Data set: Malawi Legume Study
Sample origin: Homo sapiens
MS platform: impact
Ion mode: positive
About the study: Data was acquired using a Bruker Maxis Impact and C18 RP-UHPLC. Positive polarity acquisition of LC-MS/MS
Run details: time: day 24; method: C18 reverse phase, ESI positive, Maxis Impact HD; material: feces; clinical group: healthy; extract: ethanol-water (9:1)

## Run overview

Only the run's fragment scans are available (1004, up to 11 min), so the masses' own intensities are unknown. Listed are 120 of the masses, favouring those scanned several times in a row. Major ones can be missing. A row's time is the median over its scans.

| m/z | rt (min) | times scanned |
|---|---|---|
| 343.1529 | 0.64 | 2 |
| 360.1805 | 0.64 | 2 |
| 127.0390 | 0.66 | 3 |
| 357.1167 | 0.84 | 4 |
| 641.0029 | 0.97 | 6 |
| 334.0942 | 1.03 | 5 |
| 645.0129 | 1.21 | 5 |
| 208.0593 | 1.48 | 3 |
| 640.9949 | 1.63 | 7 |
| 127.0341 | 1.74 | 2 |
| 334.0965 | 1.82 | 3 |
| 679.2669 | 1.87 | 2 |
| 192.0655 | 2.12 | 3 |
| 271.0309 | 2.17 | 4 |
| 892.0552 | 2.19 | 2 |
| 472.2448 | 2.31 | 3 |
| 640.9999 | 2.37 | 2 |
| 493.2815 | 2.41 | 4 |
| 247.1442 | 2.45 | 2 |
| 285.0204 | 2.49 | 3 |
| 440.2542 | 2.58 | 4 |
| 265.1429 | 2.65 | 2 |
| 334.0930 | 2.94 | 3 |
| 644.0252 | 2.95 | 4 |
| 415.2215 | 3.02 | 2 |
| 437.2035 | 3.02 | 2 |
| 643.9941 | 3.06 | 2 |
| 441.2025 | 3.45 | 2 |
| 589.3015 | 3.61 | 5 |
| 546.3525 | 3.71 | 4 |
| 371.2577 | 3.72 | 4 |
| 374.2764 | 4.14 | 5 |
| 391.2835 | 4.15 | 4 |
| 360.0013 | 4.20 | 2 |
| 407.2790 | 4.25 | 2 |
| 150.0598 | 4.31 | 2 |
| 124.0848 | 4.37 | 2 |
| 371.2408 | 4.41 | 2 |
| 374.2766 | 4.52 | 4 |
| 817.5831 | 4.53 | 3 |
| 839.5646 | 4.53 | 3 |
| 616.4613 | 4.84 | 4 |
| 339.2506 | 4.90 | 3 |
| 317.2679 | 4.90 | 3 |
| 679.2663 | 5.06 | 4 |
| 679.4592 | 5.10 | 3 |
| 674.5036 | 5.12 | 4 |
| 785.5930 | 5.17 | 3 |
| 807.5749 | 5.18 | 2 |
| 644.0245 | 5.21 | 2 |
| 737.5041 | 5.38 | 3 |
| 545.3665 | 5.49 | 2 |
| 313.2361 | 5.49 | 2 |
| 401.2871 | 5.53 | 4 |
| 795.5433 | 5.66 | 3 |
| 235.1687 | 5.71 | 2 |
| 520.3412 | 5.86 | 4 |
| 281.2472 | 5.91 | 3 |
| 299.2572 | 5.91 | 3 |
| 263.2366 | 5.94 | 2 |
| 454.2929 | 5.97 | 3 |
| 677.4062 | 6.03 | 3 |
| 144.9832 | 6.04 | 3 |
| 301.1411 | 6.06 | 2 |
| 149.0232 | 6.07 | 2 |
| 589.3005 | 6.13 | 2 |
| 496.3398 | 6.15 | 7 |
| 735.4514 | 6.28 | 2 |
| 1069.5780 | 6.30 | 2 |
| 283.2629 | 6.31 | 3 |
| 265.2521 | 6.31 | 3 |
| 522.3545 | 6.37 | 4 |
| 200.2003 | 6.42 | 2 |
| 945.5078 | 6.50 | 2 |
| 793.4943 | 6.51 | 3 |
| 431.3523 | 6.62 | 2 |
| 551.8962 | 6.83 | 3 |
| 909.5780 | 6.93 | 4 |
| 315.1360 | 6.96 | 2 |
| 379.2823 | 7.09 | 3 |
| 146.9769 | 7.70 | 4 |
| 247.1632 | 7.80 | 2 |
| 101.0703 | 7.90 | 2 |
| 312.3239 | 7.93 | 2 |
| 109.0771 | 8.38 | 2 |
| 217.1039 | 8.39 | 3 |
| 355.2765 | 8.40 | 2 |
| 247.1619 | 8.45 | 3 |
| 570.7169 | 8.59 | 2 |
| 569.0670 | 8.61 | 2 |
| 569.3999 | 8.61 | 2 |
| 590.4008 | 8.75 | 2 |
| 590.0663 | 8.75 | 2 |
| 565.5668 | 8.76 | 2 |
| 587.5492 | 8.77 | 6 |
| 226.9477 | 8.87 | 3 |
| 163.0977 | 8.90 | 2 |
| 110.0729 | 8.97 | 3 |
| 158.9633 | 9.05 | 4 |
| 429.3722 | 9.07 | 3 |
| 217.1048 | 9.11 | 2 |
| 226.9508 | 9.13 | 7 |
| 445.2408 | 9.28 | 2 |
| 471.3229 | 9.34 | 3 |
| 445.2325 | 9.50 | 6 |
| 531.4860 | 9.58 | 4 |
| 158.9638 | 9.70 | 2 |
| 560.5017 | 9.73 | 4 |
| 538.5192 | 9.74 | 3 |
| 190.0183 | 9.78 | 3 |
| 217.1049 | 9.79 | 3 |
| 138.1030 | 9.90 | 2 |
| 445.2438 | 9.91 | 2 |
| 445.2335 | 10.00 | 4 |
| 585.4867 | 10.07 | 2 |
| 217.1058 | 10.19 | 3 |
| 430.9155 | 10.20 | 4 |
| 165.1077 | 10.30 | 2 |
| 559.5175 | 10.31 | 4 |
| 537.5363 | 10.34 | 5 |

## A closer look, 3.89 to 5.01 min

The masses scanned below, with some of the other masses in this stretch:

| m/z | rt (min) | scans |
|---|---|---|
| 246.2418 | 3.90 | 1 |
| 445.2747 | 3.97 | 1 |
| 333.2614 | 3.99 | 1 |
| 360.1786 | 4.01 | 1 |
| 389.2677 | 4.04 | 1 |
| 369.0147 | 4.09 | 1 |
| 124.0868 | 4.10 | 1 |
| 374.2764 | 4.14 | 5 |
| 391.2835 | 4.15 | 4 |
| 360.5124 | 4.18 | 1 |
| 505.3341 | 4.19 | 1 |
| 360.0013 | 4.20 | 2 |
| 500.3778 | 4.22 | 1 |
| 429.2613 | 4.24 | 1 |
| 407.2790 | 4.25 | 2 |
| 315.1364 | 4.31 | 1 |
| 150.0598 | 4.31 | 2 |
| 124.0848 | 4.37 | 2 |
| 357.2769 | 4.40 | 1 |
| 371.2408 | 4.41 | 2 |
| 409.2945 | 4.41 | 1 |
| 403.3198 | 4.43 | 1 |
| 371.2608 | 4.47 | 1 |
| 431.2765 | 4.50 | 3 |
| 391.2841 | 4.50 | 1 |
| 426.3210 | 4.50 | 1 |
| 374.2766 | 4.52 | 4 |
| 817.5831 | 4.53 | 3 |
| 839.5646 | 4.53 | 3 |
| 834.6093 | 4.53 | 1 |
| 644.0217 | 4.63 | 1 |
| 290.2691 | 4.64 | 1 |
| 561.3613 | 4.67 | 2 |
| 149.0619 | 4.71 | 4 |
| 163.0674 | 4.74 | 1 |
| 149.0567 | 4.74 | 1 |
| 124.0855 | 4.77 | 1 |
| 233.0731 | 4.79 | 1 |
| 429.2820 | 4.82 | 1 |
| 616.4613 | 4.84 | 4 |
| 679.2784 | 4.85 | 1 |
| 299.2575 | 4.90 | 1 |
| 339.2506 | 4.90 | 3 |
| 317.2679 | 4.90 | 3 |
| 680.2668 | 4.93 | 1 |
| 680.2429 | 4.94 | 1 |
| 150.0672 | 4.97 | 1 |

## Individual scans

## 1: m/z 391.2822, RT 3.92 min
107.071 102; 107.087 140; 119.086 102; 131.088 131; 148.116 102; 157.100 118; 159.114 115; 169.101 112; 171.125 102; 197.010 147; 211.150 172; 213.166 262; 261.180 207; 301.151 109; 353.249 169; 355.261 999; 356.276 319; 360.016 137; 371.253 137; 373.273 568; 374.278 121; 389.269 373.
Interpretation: Ion formula C24H39O4+; adduct and structure open. A better scan would help confirm this.

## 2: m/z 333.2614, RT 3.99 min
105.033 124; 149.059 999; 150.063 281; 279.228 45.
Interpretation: Best ion formula, uncertain: C18H37O5+. A better scan would help confirm this.

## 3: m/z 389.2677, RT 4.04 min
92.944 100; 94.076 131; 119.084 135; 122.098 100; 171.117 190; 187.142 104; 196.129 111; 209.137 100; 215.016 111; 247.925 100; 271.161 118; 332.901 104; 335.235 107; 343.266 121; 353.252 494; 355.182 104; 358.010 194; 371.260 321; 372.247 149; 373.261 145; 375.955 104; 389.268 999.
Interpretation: Best ion formula, uncertain: C24H37O4+.

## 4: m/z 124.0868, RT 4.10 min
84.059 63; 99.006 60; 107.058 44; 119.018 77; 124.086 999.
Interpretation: Likely formula C6H9N3 ([M+H]+, ion C6H10N3+).

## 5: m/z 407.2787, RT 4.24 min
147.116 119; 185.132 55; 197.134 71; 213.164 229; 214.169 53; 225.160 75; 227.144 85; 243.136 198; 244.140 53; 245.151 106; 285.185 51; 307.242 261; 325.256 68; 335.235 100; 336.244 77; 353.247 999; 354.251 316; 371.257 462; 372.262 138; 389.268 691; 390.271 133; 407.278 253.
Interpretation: [M+H]+ of C24H38O5; best candidate, uncertain: 3-alpha-7-beta-12-keto, CC(CCC(=O)O)C1CCC2C3C(O)CC4CC(O)CCC4(C)C3CC(=O)C12C. Class: Steroids and steroid derivatives.
Structure candidates for C24H38O5 [M+H]+, most likely first: 3-alpha-7-beta-12-keto, CC(CCC(=O)O)C1CCC2C3C(O)CC4CC(O)CCC4(C)C3CC(=O)C12C, p=0.55; 3alpha,12beta-Dihydroxy-11-oxo-5beta-cholan-24-oic Acid, CC(CCC(=O)O)C1CCC2C3CCC4CC(O)CCC4(C)C3C(=O)C(O)C12C, p=0.05; CC(CCC(=O)O)C1CC(=O)C2C3CCC4CC(O)CCC4(C)C3CC(O)C12C, p=0.04; other, p=0.36
Annotated peaks: m/z 147.116 C11H15+; m/z 185.132 C14H17+; m/z 197.134 C15H17+; m/z 213.164 C16H21+; m/z 307.242 C23H31+; m/z 335.235 C24H31O+; m/z 353.247 C24H33O2+ loss of 3 H2O; m/z 371.257 C24H35O3+ loss of 2 H2O; m/z 389.268 C24H37O4+ loss of H2O; m/z 407.278 precursor

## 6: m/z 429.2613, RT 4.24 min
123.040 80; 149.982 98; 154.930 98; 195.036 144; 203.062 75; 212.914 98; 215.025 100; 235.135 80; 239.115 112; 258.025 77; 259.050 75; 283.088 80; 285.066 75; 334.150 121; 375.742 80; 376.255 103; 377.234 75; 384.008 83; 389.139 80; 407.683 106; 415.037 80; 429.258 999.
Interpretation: Appears at about the same time as scan 5, and together they fit one molecule, C24H38O5, as [M+H]+ there and [M+Na]+ here. So this ion is probably C24H38NaO5+.

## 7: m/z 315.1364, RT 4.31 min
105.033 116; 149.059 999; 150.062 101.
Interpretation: Best ion formula, uncertain: C17H19N2O4+. A better scan would help confirm this.
Annotated peaks: m/z 105.033 C7H5O+; m/z 149.059 C9H9O2+

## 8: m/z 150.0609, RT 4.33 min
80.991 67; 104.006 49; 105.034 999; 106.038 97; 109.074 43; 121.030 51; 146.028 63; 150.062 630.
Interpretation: Best ion formula, uncertain: C7H10NaO2+. The selected precursor is its M+1 isotope peak.

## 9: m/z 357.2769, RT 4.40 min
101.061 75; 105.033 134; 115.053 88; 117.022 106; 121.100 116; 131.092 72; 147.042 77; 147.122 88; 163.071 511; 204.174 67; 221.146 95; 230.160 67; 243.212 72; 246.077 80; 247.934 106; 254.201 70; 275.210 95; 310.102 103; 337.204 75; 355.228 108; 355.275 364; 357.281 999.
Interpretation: Ion formula C24H37O2+; adduct and structure open. A better scan would help confirm this.

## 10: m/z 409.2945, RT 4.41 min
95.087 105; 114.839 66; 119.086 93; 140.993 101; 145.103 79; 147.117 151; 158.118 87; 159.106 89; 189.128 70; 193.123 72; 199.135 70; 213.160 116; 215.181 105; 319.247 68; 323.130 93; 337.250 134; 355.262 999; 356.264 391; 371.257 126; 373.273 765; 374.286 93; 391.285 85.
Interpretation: Likely formula C24H40O5 ([M+H]+, ion C24H41O5+). Class: Steroids and steroid derivatives.
Structure candidates for C24H40O5 [M+H]+, most likely first: Muricholic acid, CC(CCC(=O)O)C1CCC2C3C(O)C(O)C4CC(O)CCC4(C)C3CCC12C, p=0.36; other, p=0.64
Annotated peaks: m/z 95.087 C7H11+; m/z 119.086 C9H11+; m/z 147.117 C11H15+; m/z 189.128 C13H17O+; m/z 193.123 C12H17O2+; m/z 215.181 C16H23+; m/z 319.247 C17H35O5+ loss of C7H6; m/z 337.250 C24H33O+; m/z 355.262 C24H35O2+ loss of 3 H2O; m/z 373.273 C24H37O3+ loss of 2 H2O; m/z 391.285 C24H39O4+ loss of H2O

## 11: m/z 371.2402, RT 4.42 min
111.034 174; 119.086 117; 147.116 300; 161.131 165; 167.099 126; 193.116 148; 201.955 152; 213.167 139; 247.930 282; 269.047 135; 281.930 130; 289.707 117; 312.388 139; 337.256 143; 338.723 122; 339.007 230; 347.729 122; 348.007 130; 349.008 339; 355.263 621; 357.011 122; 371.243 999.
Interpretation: Fragments with one fitting formula: 119.086 C9H11+.

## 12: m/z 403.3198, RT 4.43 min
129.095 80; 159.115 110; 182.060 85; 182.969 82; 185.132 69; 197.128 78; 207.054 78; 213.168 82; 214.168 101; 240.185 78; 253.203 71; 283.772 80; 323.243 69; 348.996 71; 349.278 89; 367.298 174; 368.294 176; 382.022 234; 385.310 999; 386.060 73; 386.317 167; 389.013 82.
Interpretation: Best ion formula, uncertain: C26H43O3+.
Annotated peaks: m/z 185.132 C14H17+; m/z 367.298 C26H39O+ loss of 2 H2O; m/z 385.310 C26H41O2+ loss of H2O

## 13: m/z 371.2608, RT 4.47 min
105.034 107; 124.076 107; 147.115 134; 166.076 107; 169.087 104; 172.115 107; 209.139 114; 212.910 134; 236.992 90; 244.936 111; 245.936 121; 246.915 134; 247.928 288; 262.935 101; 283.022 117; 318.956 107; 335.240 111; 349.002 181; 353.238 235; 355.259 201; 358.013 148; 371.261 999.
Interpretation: Best ion formula, uncertain: C24H35O3+. A better scan would help confirm this. Some main peaks are unassigned, so the spectrum may be mixed.

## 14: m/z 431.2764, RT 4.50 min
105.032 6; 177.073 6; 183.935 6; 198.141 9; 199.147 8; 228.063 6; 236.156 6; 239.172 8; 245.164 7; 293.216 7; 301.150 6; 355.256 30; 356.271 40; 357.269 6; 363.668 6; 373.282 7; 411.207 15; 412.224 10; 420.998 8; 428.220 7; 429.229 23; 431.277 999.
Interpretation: Best ion formula, uncertain: C24H40NaO5+.

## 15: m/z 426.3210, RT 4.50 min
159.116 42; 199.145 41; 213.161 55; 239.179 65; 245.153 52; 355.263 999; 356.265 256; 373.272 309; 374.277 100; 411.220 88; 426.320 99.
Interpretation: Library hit: cholic acid; C24H40O5; [M+NH4]+; CC(CCC(=O)O)C1CCC2C3C(O)CC4CC(O)CCC4(C)C3CC(O)C12C. Compound class: Lipids and lipid-like molecules > Steroids and steroid derivatives.
Annotated peaks: m/z 159.116 C12H15+; m/z 355.263 C24H35O2+; m/z 373.272 C24H37O3+ loss of 2 H2O + NH3; m/z 426.320 precursor

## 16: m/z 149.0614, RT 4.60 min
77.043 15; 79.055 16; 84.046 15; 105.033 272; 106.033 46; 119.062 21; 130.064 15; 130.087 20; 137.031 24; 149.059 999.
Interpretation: Fragments with one fitting formula: 79.055 C6H7+.

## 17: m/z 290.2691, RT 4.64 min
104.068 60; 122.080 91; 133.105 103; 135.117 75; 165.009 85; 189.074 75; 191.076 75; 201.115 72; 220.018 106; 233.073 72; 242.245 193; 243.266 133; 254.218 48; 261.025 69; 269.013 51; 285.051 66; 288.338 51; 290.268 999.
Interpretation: Best ion formula, uncertain: C16H36NO3+. A better scan would help confirm this.

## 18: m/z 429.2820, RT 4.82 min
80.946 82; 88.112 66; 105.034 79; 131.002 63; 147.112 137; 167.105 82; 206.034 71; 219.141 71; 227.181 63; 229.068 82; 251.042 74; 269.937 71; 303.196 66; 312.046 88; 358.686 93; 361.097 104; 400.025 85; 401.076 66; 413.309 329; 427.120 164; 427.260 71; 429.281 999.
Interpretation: Fragments with one fitting formula: 147.112 C6H15N2O2+, 88.112 C5H14N+.

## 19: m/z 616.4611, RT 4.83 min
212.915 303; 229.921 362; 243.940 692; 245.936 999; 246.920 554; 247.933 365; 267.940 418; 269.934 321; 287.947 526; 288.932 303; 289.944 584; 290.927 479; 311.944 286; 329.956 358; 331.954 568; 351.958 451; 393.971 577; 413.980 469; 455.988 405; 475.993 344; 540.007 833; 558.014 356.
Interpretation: Best ion formula, uncertain: C30H66NO11+. A better scan would help confirm this. Some main peaks are unassigned, so the spectrum may be mixed.

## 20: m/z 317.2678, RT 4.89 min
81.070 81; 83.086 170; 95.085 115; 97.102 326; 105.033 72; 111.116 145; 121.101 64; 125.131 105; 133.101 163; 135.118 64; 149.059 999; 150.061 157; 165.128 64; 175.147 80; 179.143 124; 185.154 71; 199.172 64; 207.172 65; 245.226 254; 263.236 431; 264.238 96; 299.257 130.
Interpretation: Likely formula C18H36O4 ([M+H]+, ion C18H37O4+).
Annotated peaks: m/z 81.070 C6H9+; m/z 83.086 C6H11+; m/z 95.085 C7H11+; m/z 97.102 C7H13+; m/z 111.116 C8H15+; m/z 121.101 C9H13+; m/z 125.131 C9H17+; m/z 133.101 C10H13+; m/z 135.118 C10H15+; m/z 165.128 C11H17O+; m/z 185.154 C11H21O2+; m/z 245.226 C18H29+; m/z 263.236 C18H31O+ loss of 3 H2O; m/z 299.257 C18H35O3+ loss of H2O

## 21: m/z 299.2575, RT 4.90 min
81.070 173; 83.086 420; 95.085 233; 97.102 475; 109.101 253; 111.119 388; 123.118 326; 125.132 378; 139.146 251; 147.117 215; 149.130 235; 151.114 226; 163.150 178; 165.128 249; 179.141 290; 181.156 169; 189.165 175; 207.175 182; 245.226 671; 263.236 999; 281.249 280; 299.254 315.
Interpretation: Elutes with scan 20, and together they fit one molecule, C18H36O4, as [M+H]+ there and [M+H-H2O]+ here. That would make the ion C18H35O3+.
Annotated peaks: m/z 81.070 C6H9+; m/z 83.086 C6H11+; m/z 95.085 C7H11+; m/z 97.102 C7H13+; m/z 109.101 C8H13+; m/z 125.132 C9H17+; m/z 147.117 C11H15+; m/z 245.226 C18H29+ loss of 3 H2O; m/z 263.236 C18H31O+ loss of 2 H2O; m/z 281.249 C18H33O2+ loss of H2O

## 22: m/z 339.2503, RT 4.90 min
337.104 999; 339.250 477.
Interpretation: Elutes with scan 20, and the two masses fit one molecule, C18H36O4, as [M+H]+ there and [M+Na]+ here. So this ion is probably C18H36NaO4+.

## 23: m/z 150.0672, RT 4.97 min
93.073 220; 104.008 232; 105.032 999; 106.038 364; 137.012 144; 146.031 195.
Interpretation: Best ion formula, uncertain: C7H8N3O+. A better scan would help confirm this.

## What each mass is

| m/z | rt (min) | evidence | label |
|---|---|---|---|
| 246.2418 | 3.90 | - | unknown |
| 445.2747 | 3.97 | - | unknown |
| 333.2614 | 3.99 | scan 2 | tentatively C18H37O5+ |
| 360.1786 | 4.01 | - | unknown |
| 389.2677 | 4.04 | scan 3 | tentatively C24H37O4+ |
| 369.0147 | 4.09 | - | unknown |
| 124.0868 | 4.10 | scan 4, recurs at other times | probably C6H9N3 [M+H]+ (perhaps background, or a peak's tail) |
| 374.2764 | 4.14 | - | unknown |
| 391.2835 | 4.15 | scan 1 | probably C24H39O4+ |
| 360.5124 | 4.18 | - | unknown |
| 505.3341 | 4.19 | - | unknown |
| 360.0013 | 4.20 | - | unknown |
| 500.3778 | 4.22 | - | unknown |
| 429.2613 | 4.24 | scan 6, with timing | probably [M+Na]+ of the molecule that gives 407.2790 (tentatively 3-alpha-7-beta-12-keto) |
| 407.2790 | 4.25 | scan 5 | tentatively 3-alpha-7-beta-12-keto, C24H38O5 [M+H]+ |
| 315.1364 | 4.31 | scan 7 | tentatively C17H19N2O4+ |
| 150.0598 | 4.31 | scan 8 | perhaps an isotope peak of C7H10NaO2+ |
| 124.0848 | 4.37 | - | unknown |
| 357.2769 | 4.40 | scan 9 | probably C24H37O2+ |
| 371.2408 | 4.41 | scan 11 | unknown |
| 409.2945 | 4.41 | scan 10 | probably C24H40O5 [M+H]+ |
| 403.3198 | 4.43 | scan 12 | tentatively C26H43O3+ |
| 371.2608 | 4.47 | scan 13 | tentatively C24H35O3+ (the spectrum may be mixed) |
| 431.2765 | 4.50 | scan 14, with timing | probably [M+Na]+ of the molecule that gives 426.3210 (putatively cholic acid) |
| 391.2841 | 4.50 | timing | probably [M+H-H2O]+ of the molecule that gives 426.3210 (putatively cholic acid) |
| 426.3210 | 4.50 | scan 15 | putatively cholic acid, C24H40O5 [M+NH4]+ |
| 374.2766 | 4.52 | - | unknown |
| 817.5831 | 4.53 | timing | probably [2M+H]+ of the molecule that gives 426.3210 (putatively cholic acid) |
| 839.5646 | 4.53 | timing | probably [2M+Na]+ of the molecule that gives 426.3210 (putatively cholic acid) |
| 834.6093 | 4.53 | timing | probably [2M+NH4]+ of the molecule that gives 426.3210 (putatively cholic acid) |
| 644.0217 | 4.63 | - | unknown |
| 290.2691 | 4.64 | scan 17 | tentatively C16H36NO3+ |
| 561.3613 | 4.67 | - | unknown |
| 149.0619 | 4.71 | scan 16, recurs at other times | unknown (perhaps background, or a peak's tail) |
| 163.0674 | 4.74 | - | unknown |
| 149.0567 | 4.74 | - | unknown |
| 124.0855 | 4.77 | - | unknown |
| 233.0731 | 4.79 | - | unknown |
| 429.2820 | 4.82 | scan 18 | unknown |
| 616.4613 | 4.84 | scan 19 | tentatively C30H66NO11+ (the spectrum may be mixed) |
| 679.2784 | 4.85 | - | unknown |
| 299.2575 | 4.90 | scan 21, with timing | probably [M+H-H2O]+ of the molecule that gives 317.2679 (C18H36O4) |
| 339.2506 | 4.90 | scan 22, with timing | probably [M+Na]+ of the molecule that gives 317.2679 (C18H36O4) |
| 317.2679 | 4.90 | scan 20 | probably C18H36O4 [M+H]+ |
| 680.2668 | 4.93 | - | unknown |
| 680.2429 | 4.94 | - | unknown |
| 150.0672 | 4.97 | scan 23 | tentatively C7H8N3O+ |

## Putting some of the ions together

- At 4.25 min, 2 masses probably come from one molecule, tentatively 3-alpha-7-beta-12-keto (C24H38O5): 407.2790 [M+H]+ and 429.2613 [M+Na]+.
- At 4.50 min, 6 masses probably come from one molecule, putatively cholic acid (C24H40O5): 426.3210 [M+NH4]+, 431.2765 [M+Na]+, 391.2841 [M+H-H2O]+, 817.5831 [2M+H]+, 839.5646 [2M+Na]+ and 834.6093 [2M+NH4]+.
- At 4.90 min, 3 masses probably come from one molecule, C18H36O4: 317.2679 [M+H]+, 339.2506 [M+Na]+ and 299.2575 [M+H-H2O]+.